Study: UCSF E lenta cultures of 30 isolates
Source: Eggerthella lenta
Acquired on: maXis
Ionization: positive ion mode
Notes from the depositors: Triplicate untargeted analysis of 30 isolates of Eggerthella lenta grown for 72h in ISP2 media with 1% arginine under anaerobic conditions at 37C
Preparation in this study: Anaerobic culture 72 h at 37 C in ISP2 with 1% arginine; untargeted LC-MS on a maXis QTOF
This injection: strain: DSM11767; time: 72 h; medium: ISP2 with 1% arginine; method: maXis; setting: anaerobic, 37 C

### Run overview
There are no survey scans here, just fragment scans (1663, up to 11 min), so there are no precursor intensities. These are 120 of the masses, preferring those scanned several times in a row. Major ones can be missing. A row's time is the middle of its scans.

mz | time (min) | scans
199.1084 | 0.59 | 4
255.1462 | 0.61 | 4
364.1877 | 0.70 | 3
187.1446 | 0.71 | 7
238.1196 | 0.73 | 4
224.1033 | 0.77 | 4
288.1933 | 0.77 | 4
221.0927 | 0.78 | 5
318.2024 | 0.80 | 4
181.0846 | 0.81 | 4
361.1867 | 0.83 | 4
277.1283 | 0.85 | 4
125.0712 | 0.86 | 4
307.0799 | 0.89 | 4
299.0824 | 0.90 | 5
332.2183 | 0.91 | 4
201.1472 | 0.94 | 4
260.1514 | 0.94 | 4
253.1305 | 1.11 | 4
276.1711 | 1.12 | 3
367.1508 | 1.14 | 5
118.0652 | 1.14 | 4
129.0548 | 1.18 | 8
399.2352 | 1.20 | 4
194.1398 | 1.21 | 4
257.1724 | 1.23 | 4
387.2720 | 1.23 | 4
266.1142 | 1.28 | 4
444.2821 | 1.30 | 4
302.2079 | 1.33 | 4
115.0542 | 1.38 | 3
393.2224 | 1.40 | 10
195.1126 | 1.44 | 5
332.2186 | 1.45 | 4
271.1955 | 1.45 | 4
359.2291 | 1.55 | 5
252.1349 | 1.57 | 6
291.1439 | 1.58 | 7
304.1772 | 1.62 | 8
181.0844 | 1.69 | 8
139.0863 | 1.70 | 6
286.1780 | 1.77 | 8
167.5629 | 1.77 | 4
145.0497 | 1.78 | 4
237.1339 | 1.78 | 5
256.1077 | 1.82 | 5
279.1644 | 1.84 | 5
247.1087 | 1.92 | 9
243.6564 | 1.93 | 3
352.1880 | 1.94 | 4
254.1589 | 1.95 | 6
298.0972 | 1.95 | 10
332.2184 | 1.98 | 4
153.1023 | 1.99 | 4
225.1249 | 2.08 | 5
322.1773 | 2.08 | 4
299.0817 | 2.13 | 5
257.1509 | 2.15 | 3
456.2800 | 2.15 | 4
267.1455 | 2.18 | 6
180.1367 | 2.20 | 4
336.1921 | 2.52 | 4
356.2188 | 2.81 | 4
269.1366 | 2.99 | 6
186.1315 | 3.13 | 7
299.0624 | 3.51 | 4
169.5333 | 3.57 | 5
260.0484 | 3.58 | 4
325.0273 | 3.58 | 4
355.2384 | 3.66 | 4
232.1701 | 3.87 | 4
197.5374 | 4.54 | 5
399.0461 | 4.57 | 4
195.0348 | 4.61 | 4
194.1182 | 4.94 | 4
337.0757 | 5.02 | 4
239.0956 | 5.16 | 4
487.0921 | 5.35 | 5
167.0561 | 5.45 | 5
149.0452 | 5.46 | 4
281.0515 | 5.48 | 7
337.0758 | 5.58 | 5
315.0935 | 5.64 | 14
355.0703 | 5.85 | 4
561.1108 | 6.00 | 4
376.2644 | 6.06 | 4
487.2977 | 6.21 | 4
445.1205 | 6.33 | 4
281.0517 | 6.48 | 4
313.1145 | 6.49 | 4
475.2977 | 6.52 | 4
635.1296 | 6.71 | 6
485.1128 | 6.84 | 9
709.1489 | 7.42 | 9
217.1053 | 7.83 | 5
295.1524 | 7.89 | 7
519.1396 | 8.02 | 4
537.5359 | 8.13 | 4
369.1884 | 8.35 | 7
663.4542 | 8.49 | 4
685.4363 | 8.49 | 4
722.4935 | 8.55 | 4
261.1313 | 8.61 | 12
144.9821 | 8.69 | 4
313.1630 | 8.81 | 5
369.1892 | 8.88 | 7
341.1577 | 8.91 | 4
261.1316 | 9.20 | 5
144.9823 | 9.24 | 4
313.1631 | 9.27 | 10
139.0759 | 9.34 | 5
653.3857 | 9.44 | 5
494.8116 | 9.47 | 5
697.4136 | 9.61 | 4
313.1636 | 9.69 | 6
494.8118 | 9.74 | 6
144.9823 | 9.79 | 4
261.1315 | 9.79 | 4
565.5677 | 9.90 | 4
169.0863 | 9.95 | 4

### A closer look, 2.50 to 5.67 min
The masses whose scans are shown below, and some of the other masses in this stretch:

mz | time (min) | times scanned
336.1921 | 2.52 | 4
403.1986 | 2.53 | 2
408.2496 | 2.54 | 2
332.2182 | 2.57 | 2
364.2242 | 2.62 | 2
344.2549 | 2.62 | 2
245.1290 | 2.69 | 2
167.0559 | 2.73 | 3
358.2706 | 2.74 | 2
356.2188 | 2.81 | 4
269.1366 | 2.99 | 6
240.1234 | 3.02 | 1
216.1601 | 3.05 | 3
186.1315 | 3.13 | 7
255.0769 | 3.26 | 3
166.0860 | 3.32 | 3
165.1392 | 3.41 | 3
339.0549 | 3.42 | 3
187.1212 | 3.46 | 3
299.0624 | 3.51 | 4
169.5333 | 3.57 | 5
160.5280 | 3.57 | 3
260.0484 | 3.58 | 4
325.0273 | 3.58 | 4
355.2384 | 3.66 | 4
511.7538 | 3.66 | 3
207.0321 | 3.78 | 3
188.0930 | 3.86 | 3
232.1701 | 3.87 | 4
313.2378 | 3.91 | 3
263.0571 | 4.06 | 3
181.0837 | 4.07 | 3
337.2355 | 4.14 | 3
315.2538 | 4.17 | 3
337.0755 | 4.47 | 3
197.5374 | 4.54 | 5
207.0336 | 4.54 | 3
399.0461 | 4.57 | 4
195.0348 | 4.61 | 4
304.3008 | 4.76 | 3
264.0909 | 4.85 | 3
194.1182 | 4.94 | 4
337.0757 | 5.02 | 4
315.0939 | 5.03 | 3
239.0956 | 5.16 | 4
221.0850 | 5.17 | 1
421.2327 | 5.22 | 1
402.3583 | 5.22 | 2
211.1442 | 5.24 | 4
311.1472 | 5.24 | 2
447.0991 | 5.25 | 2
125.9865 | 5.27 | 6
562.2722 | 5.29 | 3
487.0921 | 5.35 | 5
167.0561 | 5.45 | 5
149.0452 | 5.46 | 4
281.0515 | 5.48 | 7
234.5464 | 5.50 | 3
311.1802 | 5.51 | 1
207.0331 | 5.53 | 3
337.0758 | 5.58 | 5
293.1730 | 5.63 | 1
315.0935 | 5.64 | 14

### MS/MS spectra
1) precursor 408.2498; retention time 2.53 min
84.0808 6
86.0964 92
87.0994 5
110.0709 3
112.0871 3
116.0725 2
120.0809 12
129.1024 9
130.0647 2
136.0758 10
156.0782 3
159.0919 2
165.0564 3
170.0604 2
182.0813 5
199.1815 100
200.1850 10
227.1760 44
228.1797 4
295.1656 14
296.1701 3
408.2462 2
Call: [M+H]+ of C21H33N3O5; probably Leu-Leu-Tyr, CC(C)CC(N)C(=O)NC(CC(C)C)C(=O)NC(Cc1ccc(O)cc1)C(=O)O or a near isomer. Confidence 0.88.
Assigned peaks: m/z 408.2462 precursor | m/z 295.1656 C15H23N2O4+ | m/z 227.1760 C12H23N2O2+ | m/z 199.1815 C11H23N2O+ | m/z 182.0813 C9H12NO3+ | m/z 136.0758 C8H10NO+ | m/z 129.1024 C6H13N2O+ | m/z 120.0809 C8H10N+ | m/z 86.0964 C5H12N+ | m/z 84.0808 C5H10N+
Possible structures for C21H33N3O5 [M+H]+ (probability): Leu-Leu-Tyr, CC(C)CC(N)C(=O)NC(CC(C)C)C(=O)NC(Cc1ccc(O)cc1)C(=O)O (7%) | Leu-Ile-Tyr, CCC(C)C(NC(=O)C(N)CC(C)C)C(=O)NC(Cc1ccc(O)cc1)C(=O)O (5%) | Ile-Leu-Tyr, CCC(C)C(N)C(=O)NC(CC(C)C)C(=O)NC(Cc1ccc(O)cc1)C(=O)O (3%) | other (85%)

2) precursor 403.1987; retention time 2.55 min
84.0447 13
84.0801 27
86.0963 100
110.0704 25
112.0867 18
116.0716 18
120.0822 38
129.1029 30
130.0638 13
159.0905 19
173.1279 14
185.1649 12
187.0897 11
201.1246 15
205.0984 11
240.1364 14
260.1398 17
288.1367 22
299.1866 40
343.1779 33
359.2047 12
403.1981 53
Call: Losses from the precursor: C2H4O2 to 343.1779. Low-mass fragments fit 129.1029 C6H13N2O+, 116.0716 C5H10NO2+, 112.0867 C5H10N3+, 86.0963 C5H12N+, 84.0801 C5H10N+, 84.0447 C4H6NO+. Commonly read as 86.0963 (leucine or isoleucine immonium), 84.0801 (lysine or pipecolate immonium), though other structures fit.

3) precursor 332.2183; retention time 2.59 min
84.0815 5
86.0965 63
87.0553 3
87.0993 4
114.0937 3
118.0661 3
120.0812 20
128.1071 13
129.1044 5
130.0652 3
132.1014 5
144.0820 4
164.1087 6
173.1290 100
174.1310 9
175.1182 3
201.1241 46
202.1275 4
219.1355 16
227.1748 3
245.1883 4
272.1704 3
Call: C15H30N3O5+; most likely C15H29N3O5 as [M+H]+. No structure assigned. Confidence 0.93. Likely class: Carboxylic acids and derivatives.
Assigned peaks: m/z 219.1355 C9H19N2O4+ | m/z 201.1241 C9H17N2O3+ | m/z 173.1290 C8H17N2O2+ | m/z 144.0820 C10H10N+ | m/z 132.1014 C6H14NO2+ | m/z 128.1071 C7H14NO+ | m/z 120.0812 C8H10N+ | m/z 86.0965 C5H12N+ | m/z 84.0815 C5H10N+
Possible structures for C15H29N3O5 [M+H]+ (probability): Ser-Ile-Ile, CCC(C)C(NC(=O)C(NC(=O)C(N)CO)C(C)CC)C(=O)O (16%) | Ser-Ile-Leu, CCC(C)C(NC(=O)C(N)CO)C(=O)NC(CC(C)C)C(=O)O (10%) | Ser-Leu-Leu, CC(C)CC(NC(=O)C(CC(C)C)NC(=O)C(N)CO)C(=O)O (4%) | Ser-Leu-Ile, CCC(C)C(NC(=O)C(CC(C)C)NC(=O)C(N)CO)C(=O)O (4%) | other (66%)

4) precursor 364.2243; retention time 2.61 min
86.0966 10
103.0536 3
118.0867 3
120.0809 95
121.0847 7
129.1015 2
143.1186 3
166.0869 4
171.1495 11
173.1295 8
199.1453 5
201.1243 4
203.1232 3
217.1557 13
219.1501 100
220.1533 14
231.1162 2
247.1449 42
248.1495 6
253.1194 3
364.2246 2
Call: Tentatively Val-Phe-Val, CC(C)C(N)C(=O)NC(Cc1ccccc1)C(=O)NC(C(=O)O)C(C)C or a related isomer (C19H29N3O4, [M+H]+). Confidence 0.52. Likely class: Polypeptides.
Assigned peaks: m/z 364.2246 precursor | m/z 247.1449 C14H19N2O2+ | m/z 219.1501 C13H19N2O+ | m/z 217.1557 C10H21N2O3+ | m/z 199.1453 C10H19N2O2+ | m/z 173.1295 C8H17N2O2+ | m/z 171.1495 C9H19N2O+ | m/z 120.0809 C8H10N+ | m/z 86.0966 C5H12N+

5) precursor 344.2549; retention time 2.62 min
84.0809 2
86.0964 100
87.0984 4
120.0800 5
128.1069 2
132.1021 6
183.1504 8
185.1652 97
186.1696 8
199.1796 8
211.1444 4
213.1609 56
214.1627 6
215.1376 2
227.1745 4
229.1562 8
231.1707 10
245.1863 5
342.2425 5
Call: Tentatively Val-Leu-Ile, CCC(C)C(NC(=O)C(CC(C)C)NC(=O)C(N)C(C)C)C(=O)O or a related isomer (C17H33N3O4, [M+H]+). Confidence 0.51. Likely class: Polypeptides.
Assigned peaks: m/z 245.1863 C12H25N2O3+ (C5H9NO lost) | m/z 231.1707 C11H23N2O3+ | m/z 229.1562 C11H21N2O3+ | m/z 227.1745 C12H23N2O2+ | m/z 213.1609 C11H21N2O2+ | m/z 211.1444 C11H19N2O2+ | m/z 199.1796 C11H23N2O+ | m/z 185.1652 C10H21N2O+ | m/z 183.1504 C10H19N2O+ | m/z 132.1021 C6H14NO2+ | m/z 120.0800 C8H10N+ | m/z 86.0964 C5H12N+

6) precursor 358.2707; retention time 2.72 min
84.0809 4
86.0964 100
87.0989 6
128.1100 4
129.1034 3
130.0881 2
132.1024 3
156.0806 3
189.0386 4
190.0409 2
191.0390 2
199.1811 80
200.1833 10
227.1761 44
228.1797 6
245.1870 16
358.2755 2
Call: C18H36N3O4+; most likely C18H35N3O4 as [M+H]+. No structure assigned. Confidence 0.97.
Assigned peaks: m/z 245.1870 C12H25N2O3+ | m/z 227.1761 C12H23N2O2+ | m/z 199.1811 C11H23N2O+ | m/z 86.0964 C5H12N+ | m/z 84.0809 C5H10N+
Possible structures for C18H35N3O4 [M+H]+ (probability): Leu-leu-leu, CC(C)CC(N)C(=O)NC(CC(C)C)C(=O)NC(CC(C)C)C(=O)O (15%) | Ile-Ile-Ile, CCC(C)C(N)C(=O)NC(C(=O)NC(C(=O)O)C(C)CC)C(C)CC (4%) | other (81%)

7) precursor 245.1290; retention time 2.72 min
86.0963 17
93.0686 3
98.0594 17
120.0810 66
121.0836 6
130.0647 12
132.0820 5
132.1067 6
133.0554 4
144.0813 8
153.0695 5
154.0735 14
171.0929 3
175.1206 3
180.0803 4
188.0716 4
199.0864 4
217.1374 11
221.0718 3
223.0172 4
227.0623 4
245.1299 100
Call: C14H17N2O2+; most likely C14H16N2O2 as [M+H]+. No structure assigned. Confidence 0.75. Likely class: Carboxylic acids and derivatives.
Assigned peaks: m/z 245.1299 precursor | m/z 199.0864 C12H11N2O+ (C2H6O lost) | m/z 188.0716 C11H10NO2+ (C3H7N lost) | m/z 180.0803 C13H10N+ | m/z 171.0929 C11H11N2+ (C3H6O2 lost) | m/z 154.0735 C7H10N2O2+• | m/z 153.0695 C12H9+ (C2H8N2O2 lost) | m/z 144.0813 C10H10N+ | m/z 132.0820 C9H10N+ | m/z 130.0647 C9H8N+ | m/z 120.0810 C8H10N+ | m/z 98.0594 C5H8NO+ | m/z 86.0963 C5H12N+
Possible structures for C14H16N2O2 [M+H]+ (probability): cyclo(L-Phe-D-Pro), O=C1NC(Cc2ccccc2)C(=O)N2CCCC12 (34%) | other (66%)

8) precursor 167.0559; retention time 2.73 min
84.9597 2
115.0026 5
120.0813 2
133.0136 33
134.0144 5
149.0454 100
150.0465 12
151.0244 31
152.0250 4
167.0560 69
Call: Best ion formula, uncertain: C6H15OS2+. This ion alone may not settle the call. Confidence 0.89.
Assigned peaks: m/z 167.0560 precursor | m/z 151.0244 C5H11OS2+ (CH4 lost) | m/z 149.0454 C6H13S2+ (H2O lost) | m/z 133.0136 C5H9S2+

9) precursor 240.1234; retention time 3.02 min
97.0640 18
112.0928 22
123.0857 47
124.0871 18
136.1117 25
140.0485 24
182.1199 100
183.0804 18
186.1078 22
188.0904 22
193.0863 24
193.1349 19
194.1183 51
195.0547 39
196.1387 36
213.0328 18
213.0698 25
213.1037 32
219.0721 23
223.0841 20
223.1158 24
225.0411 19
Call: Best ion formula, uncertain: C12H18NO4+. Some main peaks are unassigned, so the spectrum may be mixed.

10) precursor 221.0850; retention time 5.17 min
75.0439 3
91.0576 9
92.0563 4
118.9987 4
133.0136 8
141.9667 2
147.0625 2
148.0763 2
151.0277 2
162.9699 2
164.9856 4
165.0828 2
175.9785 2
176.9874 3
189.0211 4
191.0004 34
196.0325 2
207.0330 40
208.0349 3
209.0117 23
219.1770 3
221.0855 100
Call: Reads as siloxane background ion. Confidence 0.95.

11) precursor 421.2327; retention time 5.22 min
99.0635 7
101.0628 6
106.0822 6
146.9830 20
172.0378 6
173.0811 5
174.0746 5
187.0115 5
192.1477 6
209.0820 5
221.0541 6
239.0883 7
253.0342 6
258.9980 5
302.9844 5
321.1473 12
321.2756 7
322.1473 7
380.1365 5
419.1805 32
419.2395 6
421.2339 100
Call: Best ion formula, uncertain: C18H39NaO7P+.

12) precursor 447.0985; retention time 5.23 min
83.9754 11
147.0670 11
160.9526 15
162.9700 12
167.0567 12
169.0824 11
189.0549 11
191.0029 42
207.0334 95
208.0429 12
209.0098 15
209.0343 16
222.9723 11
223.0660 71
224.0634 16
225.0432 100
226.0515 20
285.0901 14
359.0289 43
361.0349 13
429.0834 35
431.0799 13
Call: Reads as siloxane background ion. This scan alone may not settle the call. Confidence 0.93.

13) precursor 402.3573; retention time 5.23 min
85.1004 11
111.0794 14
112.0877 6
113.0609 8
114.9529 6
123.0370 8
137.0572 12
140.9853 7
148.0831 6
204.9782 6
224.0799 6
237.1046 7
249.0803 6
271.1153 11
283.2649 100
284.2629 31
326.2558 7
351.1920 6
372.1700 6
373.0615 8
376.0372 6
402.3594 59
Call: Tentatively 2-hexadecanoyloxyethyl-bis(2-hydroxyethyl)-methylazanium, CCCCCCCCCCCCCCCC(=O)OCC[N+](C)(CCO)CCO or a related isomer (C23H48NO4, [M]+). This scan alone may not settle the call. Confidence 0.64.
Assigned peaks: m/z 402.3594 precursor | m/z 283.2649 C18H35O2+ | m/z 113.0609 C6H9O2+ | m/z 85.1004 C6H13+

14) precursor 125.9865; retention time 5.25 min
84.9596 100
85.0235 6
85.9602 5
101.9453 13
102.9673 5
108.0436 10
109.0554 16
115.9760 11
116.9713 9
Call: Reads as inorganic or metal-containing ion. Confidence 0.80.

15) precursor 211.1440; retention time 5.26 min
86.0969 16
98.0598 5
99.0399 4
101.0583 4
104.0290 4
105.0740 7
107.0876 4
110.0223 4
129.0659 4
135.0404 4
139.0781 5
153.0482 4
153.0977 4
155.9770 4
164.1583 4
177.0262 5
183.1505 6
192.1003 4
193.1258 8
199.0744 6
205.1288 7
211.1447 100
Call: Best ion formula, uncertain: C11H19N2O2+.

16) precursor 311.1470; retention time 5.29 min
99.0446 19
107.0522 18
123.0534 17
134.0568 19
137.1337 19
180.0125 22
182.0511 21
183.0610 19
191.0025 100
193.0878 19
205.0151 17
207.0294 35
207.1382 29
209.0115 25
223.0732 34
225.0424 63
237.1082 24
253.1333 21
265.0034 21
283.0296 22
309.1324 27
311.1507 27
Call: Low-mass fragments fit 137.1337 C10H17+, 99.0446 C5H7O2+.

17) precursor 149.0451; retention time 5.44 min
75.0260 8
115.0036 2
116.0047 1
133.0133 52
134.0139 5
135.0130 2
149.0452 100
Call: Best ion formula, uncertain: C5H9O5+. This scan alone may not settle the call. Confidence 0.83.
Assigned peaks: m/z 149.0452 precursor | m/z 133.0133 C4H5O5+ (CH4 lost)

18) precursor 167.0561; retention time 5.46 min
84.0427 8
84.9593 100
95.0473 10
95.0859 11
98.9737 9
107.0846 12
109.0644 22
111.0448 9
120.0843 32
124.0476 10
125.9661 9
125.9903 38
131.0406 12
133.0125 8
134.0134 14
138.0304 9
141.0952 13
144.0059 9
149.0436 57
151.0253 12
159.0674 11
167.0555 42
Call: Reads as siloxane background ion. This scan alone may not settle the call. Confidence 0.93.

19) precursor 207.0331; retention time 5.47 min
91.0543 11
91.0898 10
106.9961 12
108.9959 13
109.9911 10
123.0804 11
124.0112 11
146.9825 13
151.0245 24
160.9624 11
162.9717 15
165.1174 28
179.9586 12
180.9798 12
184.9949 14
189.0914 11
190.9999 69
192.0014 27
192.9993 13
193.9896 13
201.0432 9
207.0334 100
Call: Low-mass fragments fit 91.0543 C7H7+. Commonly read as 91.0543 (benzyl or tropylium), though other structures fit.

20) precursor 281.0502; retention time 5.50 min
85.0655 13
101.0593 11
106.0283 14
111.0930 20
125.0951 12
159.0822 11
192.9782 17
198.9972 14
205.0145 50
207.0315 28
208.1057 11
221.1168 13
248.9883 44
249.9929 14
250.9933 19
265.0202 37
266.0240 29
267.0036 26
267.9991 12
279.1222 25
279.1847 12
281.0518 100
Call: Low-mass fragments fit 85.0655 C5H9O+.

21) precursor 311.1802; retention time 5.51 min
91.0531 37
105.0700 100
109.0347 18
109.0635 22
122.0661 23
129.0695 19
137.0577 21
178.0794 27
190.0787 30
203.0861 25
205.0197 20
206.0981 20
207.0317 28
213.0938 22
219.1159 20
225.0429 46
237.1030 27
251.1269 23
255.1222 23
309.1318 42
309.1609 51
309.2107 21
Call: Low-mass fragments fit 129.0695 C10H9+, 105.0700 C8H9+.

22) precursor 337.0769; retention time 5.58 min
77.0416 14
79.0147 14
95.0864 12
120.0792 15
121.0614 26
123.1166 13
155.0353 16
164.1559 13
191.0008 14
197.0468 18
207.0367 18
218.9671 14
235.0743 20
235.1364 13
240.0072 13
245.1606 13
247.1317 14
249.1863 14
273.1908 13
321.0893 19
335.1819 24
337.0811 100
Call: Low-mass fragments fit 123.1166 C9H15+, 95.0864 C7H11+.

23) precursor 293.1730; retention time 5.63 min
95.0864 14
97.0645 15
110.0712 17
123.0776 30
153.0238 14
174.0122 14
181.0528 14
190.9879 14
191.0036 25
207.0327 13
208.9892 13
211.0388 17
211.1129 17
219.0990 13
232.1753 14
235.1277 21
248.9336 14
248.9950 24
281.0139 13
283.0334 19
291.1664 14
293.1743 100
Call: Best ion formula, uncertain: C15H26NaO4+. Some main peaks are unassigned, so the spectrum may be mixed.

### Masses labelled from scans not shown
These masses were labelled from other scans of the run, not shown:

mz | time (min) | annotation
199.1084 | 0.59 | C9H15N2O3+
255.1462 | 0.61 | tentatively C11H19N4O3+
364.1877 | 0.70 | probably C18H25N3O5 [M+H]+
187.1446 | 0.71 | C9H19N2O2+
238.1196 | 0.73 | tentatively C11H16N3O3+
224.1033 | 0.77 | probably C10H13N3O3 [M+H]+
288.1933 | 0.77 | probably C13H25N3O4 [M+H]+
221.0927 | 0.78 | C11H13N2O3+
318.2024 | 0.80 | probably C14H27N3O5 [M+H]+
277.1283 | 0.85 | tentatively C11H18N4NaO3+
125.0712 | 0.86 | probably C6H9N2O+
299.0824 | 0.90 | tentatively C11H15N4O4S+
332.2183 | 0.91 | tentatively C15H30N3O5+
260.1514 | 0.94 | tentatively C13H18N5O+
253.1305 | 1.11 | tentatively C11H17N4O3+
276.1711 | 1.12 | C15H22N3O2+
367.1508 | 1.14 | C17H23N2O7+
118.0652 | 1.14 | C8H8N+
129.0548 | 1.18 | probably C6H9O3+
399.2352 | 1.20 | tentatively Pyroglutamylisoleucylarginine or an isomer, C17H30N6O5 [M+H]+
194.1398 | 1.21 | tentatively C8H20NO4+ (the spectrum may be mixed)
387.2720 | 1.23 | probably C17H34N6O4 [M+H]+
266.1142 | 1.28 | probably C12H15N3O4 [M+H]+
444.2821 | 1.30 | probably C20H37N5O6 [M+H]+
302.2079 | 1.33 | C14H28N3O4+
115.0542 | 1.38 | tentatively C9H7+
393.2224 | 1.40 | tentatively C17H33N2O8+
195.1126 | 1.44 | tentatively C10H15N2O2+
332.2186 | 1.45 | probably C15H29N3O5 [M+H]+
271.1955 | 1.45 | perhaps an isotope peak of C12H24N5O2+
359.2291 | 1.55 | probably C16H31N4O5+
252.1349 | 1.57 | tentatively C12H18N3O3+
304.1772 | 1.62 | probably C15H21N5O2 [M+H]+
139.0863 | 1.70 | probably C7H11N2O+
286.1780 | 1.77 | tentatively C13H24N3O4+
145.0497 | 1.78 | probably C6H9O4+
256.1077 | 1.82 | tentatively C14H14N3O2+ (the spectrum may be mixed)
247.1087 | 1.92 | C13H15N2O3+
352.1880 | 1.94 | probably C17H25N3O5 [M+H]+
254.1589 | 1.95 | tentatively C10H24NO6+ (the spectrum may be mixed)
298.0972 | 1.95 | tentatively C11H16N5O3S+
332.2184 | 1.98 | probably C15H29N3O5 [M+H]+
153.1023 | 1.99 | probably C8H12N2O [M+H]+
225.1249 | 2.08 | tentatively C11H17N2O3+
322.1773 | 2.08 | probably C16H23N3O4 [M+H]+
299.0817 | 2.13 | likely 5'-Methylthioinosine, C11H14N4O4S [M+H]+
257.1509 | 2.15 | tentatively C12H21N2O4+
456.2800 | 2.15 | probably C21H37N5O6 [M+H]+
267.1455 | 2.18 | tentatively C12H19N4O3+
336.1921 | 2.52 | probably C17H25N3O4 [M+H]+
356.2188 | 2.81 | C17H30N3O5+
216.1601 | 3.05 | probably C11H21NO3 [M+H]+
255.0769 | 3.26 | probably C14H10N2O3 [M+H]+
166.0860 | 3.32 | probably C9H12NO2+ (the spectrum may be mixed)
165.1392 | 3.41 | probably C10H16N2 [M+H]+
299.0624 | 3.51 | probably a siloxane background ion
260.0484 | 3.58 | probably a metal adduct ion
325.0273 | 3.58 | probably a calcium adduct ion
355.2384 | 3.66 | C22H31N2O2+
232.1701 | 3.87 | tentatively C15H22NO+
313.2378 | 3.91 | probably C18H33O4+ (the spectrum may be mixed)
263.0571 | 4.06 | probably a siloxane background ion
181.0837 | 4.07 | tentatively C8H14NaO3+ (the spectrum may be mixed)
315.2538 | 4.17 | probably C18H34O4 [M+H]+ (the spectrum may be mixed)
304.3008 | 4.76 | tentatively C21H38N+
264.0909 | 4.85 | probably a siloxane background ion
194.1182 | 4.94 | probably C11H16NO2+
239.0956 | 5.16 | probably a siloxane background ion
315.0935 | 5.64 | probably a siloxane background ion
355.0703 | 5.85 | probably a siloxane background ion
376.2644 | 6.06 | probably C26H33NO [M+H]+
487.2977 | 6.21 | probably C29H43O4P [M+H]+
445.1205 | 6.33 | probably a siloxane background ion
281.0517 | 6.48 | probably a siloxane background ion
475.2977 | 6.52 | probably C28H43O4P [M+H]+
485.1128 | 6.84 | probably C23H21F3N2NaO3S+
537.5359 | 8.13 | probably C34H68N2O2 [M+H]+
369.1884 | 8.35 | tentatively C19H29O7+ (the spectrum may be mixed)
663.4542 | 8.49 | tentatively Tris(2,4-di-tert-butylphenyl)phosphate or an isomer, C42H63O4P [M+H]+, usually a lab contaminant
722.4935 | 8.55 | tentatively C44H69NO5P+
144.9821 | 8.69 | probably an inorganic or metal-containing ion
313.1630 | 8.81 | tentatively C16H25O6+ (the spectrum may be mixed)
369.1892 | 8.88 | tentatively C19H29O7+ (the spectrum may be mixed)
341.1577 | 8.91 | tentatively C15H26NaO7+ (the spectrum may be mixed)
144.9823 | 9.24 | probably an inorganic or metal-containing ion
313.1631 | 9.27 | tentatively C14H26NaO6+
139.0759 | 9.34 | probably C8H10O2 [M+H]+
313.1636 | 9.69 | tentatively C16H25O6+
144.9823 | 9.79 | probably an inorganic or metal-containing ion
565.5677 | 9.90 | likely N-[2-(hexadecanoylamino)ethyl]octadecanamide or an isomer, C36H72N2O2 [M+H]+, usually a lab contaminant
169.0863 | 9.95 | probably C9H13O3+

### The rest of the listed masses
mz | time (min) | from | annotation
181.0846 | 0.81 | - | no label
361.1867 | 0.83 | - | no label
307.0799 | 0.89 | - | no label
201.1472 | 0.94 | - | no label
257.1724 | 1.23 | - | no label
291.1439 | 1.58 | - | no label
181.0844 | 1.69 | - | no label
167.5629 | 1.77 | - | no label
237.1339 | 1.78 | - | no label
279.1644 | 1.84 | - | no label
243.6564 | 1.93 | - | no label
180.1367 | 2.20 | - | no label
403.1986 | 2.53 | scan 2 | no label
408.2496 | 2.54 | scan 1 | likely Leu-Leu-Tyr or an isomer, C21H33N3O5 [M+H]+
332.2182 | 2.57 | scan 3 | probably C15H29N3O5 [M+H]+
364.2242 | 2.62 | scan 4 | tentatively Val-Phe-Val or an isomer, C19H29N3O4 [M+H]+
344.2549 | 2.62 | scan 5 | tentatively Val-Leu-Ile or an isomer, C17H33N3O4 [M+H]+
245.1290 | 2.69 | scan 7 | probably C14H16N2O2 [M+H]+
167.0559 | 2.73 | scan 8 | tentatively C6H15OS2+
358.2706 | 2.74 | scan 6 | probably C18H35N3O4 [M+H]+
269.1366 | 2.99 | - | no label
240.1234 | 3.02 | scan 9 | tentatively C12H18NO4+ (the spectrum may be mixed)
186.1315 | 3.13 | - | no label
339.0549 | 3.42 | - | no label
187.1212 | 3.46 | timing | probably [M+Na]+ of the molecule that gives 165.1392 (C10H16N2)
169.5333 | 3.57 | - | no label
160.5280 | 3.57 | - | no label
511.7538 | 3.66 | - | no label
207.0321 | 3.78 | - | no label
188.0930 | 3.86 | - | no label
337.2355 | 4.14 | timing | probably [M+Na]+ of the molecule that gives 315.2538 (C18H34O4)
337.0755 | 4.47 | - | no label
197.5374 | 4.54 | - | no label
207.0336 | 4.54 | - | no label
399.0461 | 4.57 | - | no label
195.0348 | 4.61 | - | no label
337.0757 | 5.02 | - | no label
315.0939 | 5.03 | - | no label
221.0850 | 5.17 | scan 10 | probably a siloxane background ion
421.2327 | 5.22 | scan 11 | tentatively C18H39NaO7P+
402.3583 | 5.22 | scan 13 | tentatively 2-hexadecanoyloxyethyl-bis(2-hydroxyethyl)-methylazanium or an isomer, C23H48NO4 [M]+, usually a lab contaminant
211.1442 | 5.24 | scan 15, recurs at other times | tentatively C11H19N2O2+ (perhaps background, or a peak's tail)
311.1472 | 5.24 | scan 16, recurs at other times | no label (perhaps background, or a peak's tail)
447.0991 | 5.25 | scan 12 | probably a siloxane background ion
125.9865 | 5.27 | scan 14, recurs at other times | probably an inorganic or metal-containing ion (perhaps background, or a peak's tail)
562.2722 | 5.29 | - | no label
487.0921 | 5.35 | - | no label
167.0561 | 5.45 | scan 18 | probably a siloxane background ion
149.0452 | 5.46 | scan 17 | tentatively C5H9O5+
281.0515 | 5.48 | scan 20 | no label
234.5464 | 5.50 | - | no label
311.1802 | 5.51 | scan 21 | no label
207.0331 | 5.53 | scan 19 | no label
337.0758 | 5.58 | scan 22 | no label
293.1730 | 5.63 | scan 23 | tentatively C15H26NaO4+ (the spectrum may be mixed)
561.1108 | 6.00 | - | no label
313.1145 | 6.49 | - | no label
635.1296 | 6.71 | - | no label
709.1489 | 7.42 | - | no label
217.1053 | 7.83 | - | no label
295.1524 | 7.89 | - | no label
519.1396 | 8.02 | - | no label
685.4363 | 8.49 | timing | probably [M+Na]+ of the molecule that gives 663.4542 (tentatively Tris(2,4-di-tert-butylphenyl)phosphate or an isomer), usually a lab contaminant
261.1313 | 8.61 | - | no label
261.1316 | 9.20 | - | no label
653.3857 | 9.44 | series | likely an ethoxylated polymer, in a series 44.026 Da apart in neutral mass
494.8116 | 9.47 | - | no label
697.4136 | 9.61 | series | likely an ethoxylated polymer, in a series 44.026 Da apart in neutral mass
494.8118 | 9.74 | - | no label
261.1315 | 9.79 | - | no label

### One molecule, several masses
- At 3.41 min, 2 masses probably come from one molecule, C10H16N2: 165.1392 [M+H]+ and 187.1212 [M+Na]+.
- At 4.17 min, 2 masses probably come from one molecule, C18H34O4: 315.2538 [M+H]+ and 337.2355 [M+Na]+.
- At 8.49 min, 2 masses probably come from one molecule, tentatively Tris(2,4-di-tert-butylphenyl)phosphate or an isomer (C42H63O4P), usually a lab contaminant: 663.4542 [M+H]+ and 685.4363 [M+Na]+.